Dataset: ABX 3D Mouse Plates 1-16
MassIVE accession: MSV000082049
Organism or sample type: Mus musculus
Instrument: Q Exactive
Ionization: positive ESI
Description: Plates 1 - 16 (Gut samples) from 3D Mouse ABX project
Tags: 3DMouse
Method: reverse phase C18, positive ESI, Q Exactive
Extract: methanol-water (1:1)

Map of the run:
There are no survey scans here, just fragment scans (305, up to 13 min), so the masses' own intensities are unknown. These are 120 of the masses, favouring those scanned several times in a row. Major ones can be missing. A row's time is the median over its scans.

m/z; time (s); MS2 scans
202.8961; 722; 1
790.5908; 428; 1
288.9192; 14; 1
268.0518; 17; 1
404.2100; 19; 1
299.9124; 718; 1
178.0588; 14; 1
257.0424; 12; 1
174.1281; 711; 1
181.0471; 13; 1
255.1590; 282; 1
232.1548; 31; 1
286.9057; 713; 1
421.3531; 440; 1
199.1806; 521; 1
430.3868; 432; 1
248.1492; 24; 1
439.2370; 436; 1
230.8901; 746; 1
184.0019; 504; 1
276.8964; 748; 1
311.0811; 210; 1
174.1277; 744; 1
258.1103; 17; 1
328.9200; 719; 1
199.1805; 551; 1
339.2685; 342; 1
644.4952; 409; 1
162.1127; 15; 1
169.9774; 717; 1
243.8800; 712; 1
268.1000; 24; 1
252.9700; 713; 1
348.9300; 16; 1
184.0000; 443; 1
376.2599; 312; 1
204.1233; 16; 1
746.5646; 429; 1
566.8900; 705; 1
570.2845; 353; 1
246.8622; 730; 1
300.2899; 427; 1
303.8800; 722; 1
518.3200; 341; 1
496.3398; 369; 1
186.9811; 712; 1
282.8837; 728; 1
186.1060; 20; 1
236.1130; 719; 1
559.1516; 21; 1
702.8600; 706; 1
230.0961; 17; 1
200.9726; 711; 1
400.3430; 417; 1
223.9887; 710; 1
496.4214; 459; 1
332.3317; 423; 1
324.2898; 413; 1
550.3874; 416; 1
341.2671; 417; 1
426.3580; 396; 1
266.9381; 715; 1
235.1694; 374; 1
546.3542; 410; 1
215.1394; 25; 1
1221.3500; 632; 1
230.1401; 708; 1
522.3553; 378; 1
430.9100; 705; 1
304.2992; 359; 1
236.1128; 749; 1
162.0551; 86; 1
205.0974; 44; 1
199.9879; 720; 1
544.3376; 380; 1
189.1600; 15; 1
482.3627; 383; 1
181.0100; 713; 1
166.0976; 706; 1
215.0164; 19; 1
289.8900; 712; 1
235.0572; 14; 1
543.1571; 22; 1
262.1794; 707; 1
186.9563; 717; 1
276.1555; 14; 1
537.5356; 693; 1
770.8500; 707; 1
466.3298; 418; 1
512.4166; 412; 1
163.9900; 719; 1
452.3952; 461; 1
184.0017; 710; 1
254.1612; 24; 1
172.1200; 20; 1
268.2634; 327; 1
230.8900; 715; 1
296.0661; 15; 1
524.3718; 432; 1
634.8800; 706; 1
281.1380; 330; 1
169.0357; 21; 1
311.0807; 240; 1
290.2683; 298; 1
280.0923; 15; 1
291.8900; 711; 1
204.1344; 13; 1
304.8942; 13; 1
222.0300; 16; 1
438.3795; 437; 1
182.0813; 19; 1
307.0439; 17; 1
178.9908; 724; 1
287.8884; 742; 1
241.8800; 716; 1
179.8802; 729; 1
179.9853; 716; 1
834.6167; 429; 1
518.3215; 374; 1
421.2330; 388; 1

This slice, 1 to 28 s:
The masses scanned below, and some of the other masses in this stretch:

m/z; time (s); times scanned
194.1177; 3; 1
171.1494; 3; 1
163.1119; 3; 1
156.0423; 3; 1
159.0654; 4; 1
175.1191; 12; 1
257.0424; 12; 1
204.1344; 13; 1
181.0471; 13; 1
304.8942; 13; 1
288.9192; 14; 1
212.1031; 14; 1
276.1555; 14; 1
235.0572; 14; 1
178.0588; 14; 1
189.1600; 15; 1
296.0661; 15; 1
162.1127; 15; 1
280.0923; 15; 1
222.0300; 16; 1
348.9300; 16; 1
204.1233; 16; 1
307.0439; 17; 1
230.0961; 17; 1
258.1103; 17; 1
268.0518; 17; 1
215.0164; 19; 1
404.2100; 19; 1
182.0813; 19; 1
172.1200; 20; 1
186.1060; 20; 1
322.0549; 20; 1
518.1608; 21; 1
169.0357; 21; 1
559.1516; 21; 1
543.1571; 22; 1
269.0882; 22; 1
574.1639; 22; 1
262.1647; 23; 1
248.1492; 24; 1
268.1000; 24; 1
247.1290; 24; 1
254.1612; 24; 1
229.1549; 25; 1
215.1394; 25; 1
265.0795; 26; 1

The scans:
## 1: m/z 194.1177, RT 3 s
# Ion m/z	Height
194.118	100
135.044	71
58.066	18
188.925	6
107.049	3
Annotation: Tentatively (4-carboxyphenyl)methyl-trimethylazanium, C[N+](C)(C)Cc1ccc(C(=O)O)cc1 (C11H16NO2, [M]+). Estimated probability 0.58.
Ranked candidates for C11H16NO2 [M]+: (4-carboxyphenyl)methyl-trimethylazanium, C[N+](C)(C)Cc1ccc(C(=O)O)cc1 0.58; (3-carboxyphenyl)methyl-trimethylazanium, C[N+](C)(C)Cc1cccc(C(=O)O)c1 0.06; none of these 0.36
Peak formulas, by exact mass: 58.066 C3H8N+; 107.049 C7H7O+ (C4H9NO lost); 135.044 C8H7O2+ (C3H9N lost); 194.118 C11H16NO2+ (precursor)

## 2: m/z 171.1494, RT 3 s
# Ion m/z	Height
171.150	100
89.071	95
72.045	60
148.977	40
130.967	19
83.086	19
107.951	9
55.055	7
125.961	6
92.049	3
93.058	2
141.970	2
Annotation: [M+H]+ of C9H18N2O; a weak lead is 3-Cyclohexyl-1,1-dimethylurea, CN(C)C(=O)NC1CCCCC1 or something close to it. Estimated probability 0.64.
Ranked candidates for C9H18N2O [M+H]+: 3-Cyclohexyl-1,1-dimethylurea, CN(C)C(=O)NC1CCCCC1 0.35; none of these 0.65
Peak formulas, by exact mass: 55.055 C4H7+; 72.045 C3H6NO+ (C6H13N lost); 83.086 C6H11+ (C3H8N2O lost); 89.071 C3H9N2O+ (C6H10 lost); 171.150 C9H19N2O+ (precursor)

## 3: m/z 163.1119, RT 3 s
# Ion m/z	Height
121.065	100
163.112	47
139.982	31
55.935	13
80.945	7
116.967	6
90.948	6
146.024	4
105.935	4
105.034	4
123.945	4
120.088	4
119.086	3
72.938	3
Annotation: Ion C11H15O+, likely [M+H]+ of C11H14O; structure open. Estimated probability 0.89.
Ranked candidates for C11H14O [M+H]+: 4'-Isopropylacetophenone, CC(=O)c1ccc(C(C)C)cc1 0.44; none of these 0.56
Peak formulas, by exact mass: 105.034 C7H5O+ (C4H10 lost); 121.065 C8H9O+ (C3H6 lost); 163.112 C11H15O+ (precursor)

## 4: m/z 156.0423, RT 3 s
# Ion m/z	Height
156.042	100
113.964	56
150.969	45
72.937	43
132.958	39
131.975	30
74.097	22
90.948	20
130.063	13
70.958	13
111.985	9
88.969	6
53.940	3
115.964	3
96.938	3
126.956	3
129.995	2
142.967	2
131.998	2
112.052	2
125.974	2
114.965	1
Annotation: Reads as inorganic or metal-containing ion. This scan alone may not settle the call. Estimated probability 0.78.

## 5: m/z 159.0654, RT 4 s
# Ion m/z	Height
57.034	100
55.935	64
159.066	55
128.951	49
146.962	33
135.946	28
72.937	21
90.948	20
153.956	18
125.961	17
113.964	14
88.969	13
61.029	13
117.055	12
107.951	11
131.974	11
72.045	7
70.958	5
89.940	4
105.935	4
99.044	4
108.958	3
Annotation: Ion formula probably C7H11O4+. Possibly formed in the source. Much of the strong signal is not assigned to this ion.

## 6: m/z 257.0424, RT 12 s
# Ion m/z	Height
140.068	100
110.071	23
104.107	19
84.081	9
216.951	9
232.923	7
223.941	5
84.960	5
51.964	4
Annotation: Ion formula probably C7H14O8P+. Another ion of the same compound would help confirm this. Much of the strong signal is not assigned to this ion.

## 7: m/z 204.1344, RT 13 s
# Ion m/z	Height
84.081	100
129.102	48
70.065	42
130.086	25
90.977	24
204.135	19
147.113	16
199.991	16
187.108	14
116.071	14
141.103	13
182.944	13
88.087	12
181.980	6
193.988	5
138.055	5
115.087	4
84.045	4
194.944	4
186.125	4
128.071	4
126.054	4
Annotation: [M+H]+ of C8H17N3O3; a weak lead is GK dipeptide, NCCCCC(NC(=O)CN)C(=O)O or something close to it. Estimated probability 0.70. Class: Carboxylic acids and derivatives.
Peak formulas, by exact mass: 70.065 C4H8N+; 84.081 C5H10N+; 88.087 C3H10N3+; 115.087 C5H11N2O+ (C3H7NO2 lost); 116.071 C5H10NO2+ (C3H8N2O lost); 129.102 C6H13N2O+ (C2H5NO2 lost); 130.086 C6H12NO2+ (C2H6N2O lost); 141.103 C7H13N2O+ (CH5NO2 lost); 147.113 C6H15N2O2+ (C2H3NO lost); 187.108 C8H15N2O3+ (NH3 lost); 204.135 C8H18N3O3+ (precursor)

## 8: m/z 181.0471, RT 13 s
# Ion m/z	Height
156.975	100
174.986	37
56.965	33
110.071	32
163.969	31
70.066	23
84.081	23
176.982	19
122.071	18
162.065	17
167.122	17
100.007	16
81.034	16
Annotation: Reads as inorganic or metal-containing ion. Estimated probability 0.80.

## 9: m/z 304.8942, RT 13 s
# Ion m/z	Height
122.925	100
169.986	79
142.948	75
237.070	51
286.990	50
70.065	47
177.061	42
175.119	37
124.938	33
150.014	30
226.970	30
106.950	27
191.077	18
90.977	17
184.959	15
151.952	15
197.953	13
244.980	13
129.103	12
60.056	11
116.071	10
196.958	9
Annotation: Reads as inorganic or metal-containing ion. This scan alone may not settle the call. Estimated probability 0.63.

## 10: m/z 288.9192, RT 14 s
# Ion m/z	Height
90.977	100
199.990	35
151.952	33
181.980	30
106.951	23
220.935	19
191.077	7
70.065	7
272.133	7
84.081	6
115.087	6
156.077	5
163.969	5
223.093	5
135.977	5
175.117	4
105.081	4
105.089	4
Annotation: Reads as inorganic or metal-containing ion. Estimated probability 0.80.

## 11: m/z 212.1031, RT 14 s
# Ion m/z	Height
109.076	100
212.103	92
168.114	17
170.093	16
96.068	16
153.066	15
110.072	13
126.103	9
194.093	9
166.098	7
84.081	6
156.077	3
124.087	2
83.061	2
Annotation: [M+H]+ of C9H13N3O3, probably N-Acetyl-3-methylhistidine, CC(=O)NC(Cc1cncn1C)C(=O)O. Estimated probability 0.71. Class: Carboxylic acids and derivatives.
Ranked candidates for C9H13N3O3 [M+H]+: N-Acetyl-3-methylhistidine, CC(=O)NC(Cc1cncn1C)C(=O)O 0.71; N-Acetyl-1-methyl-histidine, CC(=O)NC(Cc1cn(C)cn1)C(=O)O 0.07; none of these 0.22
Peak formulas, by exact mass: 84.081 C5H10N+; 109.076 C6H9N2+; 110.072 C5H8N3+ histidine immonium; 126.103 C6H12N3+ (C3H2O3 lost); 153.066 C7H9N2O2+ (piece *C(Cc1cncn1C)C(=O)O); 166.098 C8H12N3O+ (CH2O2 lost); 168.114 C8H14N3O+ (CO2 lost); 170.093 C7H12N3O2+ (C2H2O lost); 194.093 C9H12N3O2+ (H2O lost); 212.103 C9H14N3O3+ (precursor)

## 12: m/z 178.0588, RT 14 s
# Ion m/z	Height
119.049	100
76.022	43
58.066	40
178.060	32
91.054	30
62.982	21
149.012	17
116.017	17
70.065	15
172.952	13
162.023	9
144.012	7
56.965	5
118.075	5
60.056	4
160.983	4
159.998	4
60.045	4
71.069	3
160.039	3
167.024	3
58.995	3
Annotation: Ion formula probably C6H9N3NaO2+.

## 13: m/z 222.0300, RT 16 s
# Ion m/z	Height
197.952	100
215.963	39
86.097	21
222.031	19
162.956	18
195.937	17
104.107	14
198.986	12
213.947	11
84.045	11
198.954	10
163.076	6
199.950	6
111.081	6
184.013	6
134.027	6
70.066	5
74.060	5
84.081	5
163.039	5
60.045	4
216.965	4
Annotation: Reads as inorganic or metal-containing ion. Estimated probability 0.80.

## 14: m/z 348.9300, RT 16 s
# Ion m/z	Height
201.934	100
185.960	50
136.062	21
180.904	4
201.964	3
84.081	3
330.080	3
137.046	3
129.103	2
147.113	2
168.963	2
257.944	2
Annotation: Reads as inorganic or metal-containing ion. Estimated probability 0.80.

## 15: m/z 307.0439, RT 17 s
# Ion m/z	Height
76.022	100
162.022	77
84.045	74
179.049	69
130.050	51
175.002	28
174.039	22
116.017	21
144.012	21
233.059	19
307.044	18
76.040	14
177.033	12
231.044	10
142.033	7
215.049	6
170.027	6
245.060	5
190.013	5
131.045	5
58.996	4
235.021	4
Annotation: Mass differences fit C5H8O4 to 175.002. By mass alone: 130.050 C5H8NO3+, 84.045 C4H6NO+, 76.040 C2H6NO2+.

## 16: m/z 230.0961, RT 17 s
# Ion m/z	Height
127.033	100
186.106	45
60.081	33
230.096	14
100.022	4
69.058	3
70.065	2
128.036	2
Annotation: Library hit: Ergothioneine; C9H15N3O2S; [M+H]+; C[N+](C)(C)C(Cc1c[nH]c(=S)[nH]1)C(=O)[O-].
Peak formulas, by exact mass: 60.081 C3H10N+ protonated trimethylamine; 100.022 C4H6NS+; 127.033 C5H7N2S+; 186.106 C8H16N3S+ (CO2 lost); 230.096 C9H16N3O2S+ (precursor)

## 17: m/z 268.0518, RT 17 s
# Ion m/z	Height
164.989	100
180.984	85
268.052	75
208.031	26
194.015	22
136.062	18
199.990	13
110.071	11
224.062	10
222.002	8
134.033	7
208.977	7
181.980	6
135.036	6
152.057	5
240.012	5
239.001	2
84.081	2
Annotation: Elutes with scan 16, and the two masses fit one molecule, C9H15N3O2S, as [M+H]+ there and [M+K]+ here. [M+K]+ of C9H15N3O2S, probably Ergothioneine, C[N+](C)(C)C(Cc1cnc([S-])[nH]1)C(=O)O. Another ion of the same compound would help confirm this. Estimated probability 0.72.
Peak formulas, by exact mass: 110.071 C5H8N3+ histidine immonium; 164.989 C5H6KN2S+; 180.984 C5H6KN2OS+ (C4H9NO lost); 194.015 C6H9KN3S+ (C3H6O2 lost); 199.990 C4H7KN3O2S+ (C5H8 lost); 208.031 C7H11KN3S+ (C2H4O2 lost); 224.062 C8H15KN3S+ (CO2 lost); 268.052 C9H15KN3O2S+ (precursor)

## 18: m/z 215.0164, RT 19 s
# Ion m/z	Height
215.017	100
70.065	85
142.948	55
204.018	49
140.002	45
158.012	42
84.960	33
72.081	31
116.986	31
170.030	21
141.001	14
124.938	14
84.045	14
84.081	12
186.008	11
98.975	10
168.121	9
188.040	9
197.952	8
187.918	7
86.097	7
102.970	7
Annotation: Not annotated.

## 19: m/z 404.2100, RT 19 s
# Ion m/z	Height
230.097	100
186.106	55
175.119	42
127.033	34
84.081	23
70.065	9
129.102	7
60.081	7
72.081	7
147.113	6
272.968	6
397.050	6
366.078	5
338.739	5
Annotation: By mass alone: 147.113 C6H15N2O2+, 129.102 C6H13N2O+, 84.081 C5H10N+, 72.081 C4H10N+, 70.065 C4H8N+, 60.081 C3H10N+.

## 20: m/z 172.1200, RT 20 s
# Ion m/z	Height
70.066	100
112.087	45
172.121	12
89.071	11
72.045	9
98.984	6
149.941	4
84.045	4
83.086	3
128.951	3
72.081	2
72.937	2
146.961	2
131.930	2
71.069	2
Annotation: Ion C6H14N5O+, likely [M+H]+ of C6H13N5O; structure open. Estimated probability 0.84.
Peak formulas, by exact mass: 70.066 C4H8N+; 72.045 C3H6NO+; 89.071 C3H9N2O+ (C3H5N3 lost); 112.087 C5H10N3+ (CH4N2O lost); 172.121 C6H14N5O+ (precursor)

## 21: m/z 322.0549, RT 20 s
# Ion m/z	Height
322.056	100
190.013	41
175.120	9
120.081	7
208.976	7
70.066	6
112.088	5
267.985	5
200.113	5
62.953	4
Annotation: Ranked ion formulas (unconfirmed): C15H13FNO4S+ 0.22. Mass differences fit C5H8O4 to 190.013. By mass alone: 120.081 C8H10N+, 70.066 C4H8N+.

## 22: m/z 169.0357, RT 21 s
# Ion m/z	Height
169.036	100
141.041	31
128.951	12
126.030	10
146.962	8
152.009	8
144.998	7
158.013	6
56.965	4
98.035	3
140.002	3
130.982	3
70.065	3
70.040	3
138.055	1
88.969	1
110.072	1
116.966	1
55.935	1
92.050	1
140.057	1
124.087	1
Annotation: [M+H]+ of C5H4N4O3, probably Uric acid, O=c1[nH]c(=O)c2[nH]c(O)nc2[nH]1. Estimated probability 0.85. Class: Imidazopyrimidines.
Ranked candidates for C5H4N4O3 [M+H]+: Uric acid, O=c1[nH]c(=O)c2[nH]c(O)nc2[nH]1 0.85; 2,4-dihydro-1H-pyrazolo[4,3-d]pyrimidine-3,5,7-trione, O=c1[nH]c(=O)c2[nH][nH]c(=O)c2[nH]1 0.03; none of these 0.12
Peak formulas, by exact mass: 98.035 C3H4N3O+ (C2HNO2 lost); 126.030 C4H4N3O2+ (HNCO lost); 141.041 C4H5N4O2+ (CO lost); 169.036 C5H5N4O3+ (precursor)

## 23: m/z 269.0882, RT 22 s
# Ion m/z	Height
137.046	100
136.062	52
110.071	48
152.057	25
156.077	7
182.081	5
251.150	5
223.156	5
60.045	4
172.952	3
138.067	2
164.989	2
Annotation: [M+H]+ of C10H12N4O5, probably Inosine, O=c1nc[nH]c2c1ncn2C1OC(CO)C(O)C1O. Estimated probability 0.84.
Ranked candidates for C10H12N4O5 [M+H]+: Inosine, O=c1nc[nH]c2c1ncn2C1OC(CO)C(O)C1O 0.84; none of these 0.16
Peak formulas, by exact mass: 110.071 C5H8N3+; 137.046 C5H5N4O+ (piece *n1cnc2c(=O)nc[nH]c21); 156.077 C6H10N3O2+; 182.081 C9H12NO3+ (CHN3O2 lost)

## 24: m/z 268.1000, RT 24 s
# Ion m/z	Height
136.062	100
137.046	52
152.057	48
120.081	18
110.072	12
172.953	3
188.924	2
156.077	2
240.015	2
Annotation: By mass alone: 120.081 C8H10N+, 110.072 C5H8N3+.

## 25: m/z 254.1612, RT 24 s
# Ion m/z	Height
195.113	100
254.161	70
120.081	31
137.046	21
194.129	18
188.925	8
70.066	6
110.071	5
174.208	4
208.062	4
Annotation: [M+H]+ of C11H19N5O2; a weak lead is Verpacamide A, NC(N)=NCCCC1NC(=O)C2CCCN2C1=O or something close to it. Estimated probability 0.54. Class: Carboxylic acids and derivatives.
Peak formulas, by exact mass: 70.066 C4H8N+; 110.071 C5H8N3+; 120.081 C8H10N+; 137.046 C5H5N4O+; 194.129 C10H16N3O+ (CH4N2O lost); 195.113 C10H15N2O2+ (CH5N3 lost); 254.161 C11H20N5O2+ (precursor)

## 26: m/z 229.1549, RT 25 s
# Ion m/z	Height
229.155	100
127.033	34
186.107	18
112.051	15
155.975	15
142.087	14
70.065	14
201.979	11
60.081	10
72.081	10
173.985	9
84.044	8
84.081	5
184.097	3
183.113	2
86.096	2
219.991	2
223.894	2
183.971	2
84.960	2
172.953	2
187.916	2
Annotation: Ion formula C11H21N2O3+; adduct and structure open. This scan alone may not settle the call.

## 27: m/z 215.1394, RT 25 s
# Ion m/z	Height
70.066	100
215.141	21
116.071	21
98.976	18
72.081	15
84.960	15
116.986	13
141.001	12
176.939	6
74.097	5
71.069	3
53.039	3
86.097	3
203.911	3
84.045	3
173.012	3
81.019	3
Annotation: Ion C10H19N2O3+, likely [M+H]+ of C10H18N2O3; structure open. Estimated probability 0.88. Class: Carboxylic acids and derivatives. This scan alone may not settle the call.
Ranked candidates for C10H18N2O3 [M+H]+: H-Pro-Val-OH, CC(C)C(NC(=O)C1CCCN1)C(=O)O 0.10; none of these 0.90
Peak formulas, by exact mass: 70.066 C4H8N+; 72.081 C4H10N+; 74.097 C4H12N+; 116.071 C5H10NO2+ (C5H9NO lost); 215.141 C10H19N2O3+ (precursor)

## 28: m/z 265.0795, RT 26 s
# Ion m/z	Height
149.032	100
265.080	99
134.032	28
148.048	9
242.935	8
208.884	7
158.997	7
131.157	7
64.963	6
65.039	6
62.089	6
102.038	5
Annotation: Ion formula probably C10H14N2NaO5+. Estimated probability 0.62.
Ranked candidates for C10H14N2O5 [M+Na]+: Thymidine, Cc1cn(C2CC(O)C(CO)O2)c(=O)[nH]c1=O 0.30; none of these 0.70
Peak formulas, by exact mass: 65.039 C5H5+; 149.032 C5H6N2NaO2+; 265.080 C10H14N2NaO5+ (precursor)

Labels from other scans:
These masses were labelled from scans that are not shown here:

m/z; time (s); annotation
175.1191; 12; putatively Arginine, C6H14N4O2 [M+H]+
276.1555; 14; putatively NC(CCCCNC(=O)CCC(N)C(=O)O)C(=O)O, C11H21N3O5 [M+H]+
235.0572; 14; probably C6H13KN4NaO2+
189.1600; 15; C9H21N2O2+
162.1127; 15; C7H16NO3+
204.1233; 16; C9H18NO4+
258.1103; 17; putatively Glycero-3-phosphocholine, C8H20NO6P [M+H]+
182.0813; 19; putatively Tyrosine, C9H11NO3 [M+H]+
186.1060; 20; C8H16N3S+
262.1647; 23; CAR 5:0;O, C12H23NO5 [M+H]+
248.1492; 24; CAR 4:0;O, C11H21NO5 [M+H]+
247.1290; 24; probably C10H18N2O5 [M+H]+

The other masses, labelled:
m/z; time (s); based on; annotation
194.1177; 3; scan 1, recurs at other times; tentatively (4-carboxyphenyl)methyl-trimethylazanium, C11H16NO2 [M]+, usually a lab contaminant (perhaps background, or a peak's tail)
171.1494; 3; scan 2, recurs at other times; tentatively 3-Cyclohexyl-1,1-dimethylurea or an isomer, C9H18N2O [M+H]+ (perhaps background, or a peak's tail)
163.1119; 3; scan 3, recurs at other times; probably C11H14O [M+H]+ (perhaps background, or a peak's tail)
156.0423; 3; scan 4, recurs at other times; probably an inorganic or metal-containing ion (perhaps background, or a peak's tail)
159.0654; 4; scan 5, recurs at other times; tentatively C7H11O4+ (the spectrum may be mixed) (perhaps background, or a peak's tail)
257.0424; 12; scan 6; tentatively C7H14O8P+ (the spectrum may be mixed)
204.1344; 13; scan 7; tentatively GK dipeptide or an isomer, C8H17N3O3 [M+H]+
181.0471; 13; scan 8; probably an inorganic or metal-containing ion
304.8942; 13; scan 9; probably an inorganic or metal-containing ion
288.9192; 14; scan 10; probably an inorganic or metal-containing ion
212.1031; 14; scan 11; likely N-Acetyl-3-methylhistidine, C9H13N3O3 [M+H]+
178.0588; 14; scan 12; tentatively C6H9N3NaO2+
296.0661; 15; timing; probably [M+K]+ of the molecule that gives 258.1103 (putatively Glycero-3-phosphocholine)
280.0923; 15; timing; probably [M+Na]+ of the molecule that gives 258.1103 (putatively Glycero-3-phosphocholine)
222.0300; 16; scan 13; probably an inorganic or metal-containing ion
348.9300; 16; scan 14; probably an inorganic or metal-containing ion
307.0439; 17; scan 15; unknown
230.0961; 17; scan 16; putatively Ergothioneine, C9H15N3O2S [M+H]+
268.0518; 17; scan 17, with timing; probably [M+K]+ of the molecule that gives 230.0961 (putatively Ergothioneine)
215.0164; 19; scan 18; unknown
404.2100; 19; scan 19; unknown
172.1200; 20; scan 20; probably C6H13N5O [M+H]+
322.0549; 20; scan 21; unknown
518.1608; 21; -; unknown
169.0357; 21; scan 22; likely Uric acid, C5H4N4O3 [M+H]+
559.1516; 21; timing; probably [2M+Na]+ of the molecule that gives 269.0882 (likely Inosine)
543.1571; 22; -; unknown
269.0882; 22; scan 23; likely Inosine, C10H12N4O5 [M+H]+
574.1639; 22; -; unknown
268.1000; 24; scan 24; unknown
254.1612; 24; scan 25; tentatively Verpacamide A or an isomer, C11H19N5O2 [M+H]+
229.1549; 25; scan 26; probably C11H21N2O3+
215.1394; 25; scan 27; probably C10H18N2O3 [M+H]+
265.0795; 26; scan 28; tentatively C10H14N2NaO5+

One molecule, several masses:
- At 17 s, 2 masses probably come from one molecule, putatively Ergothioneine (C9H15N3O2S): 230.0961 [M+H]+ and 268.0518 [M+K]+.
- At 17 s, 3 masses probably come from one molecule, putatively Glycero-3-phosphocholine (C8H20NO6P): 258.1103 [M+H]+, 280.0923 [M+Na]+ and 296.0661 [M+K]+.
- At 22 s, 2 masses probably come from one molecule, likely Inosine (C10H12N4O5): 269.0882 [M+H]+ and 559.1516 [2M+Na]+.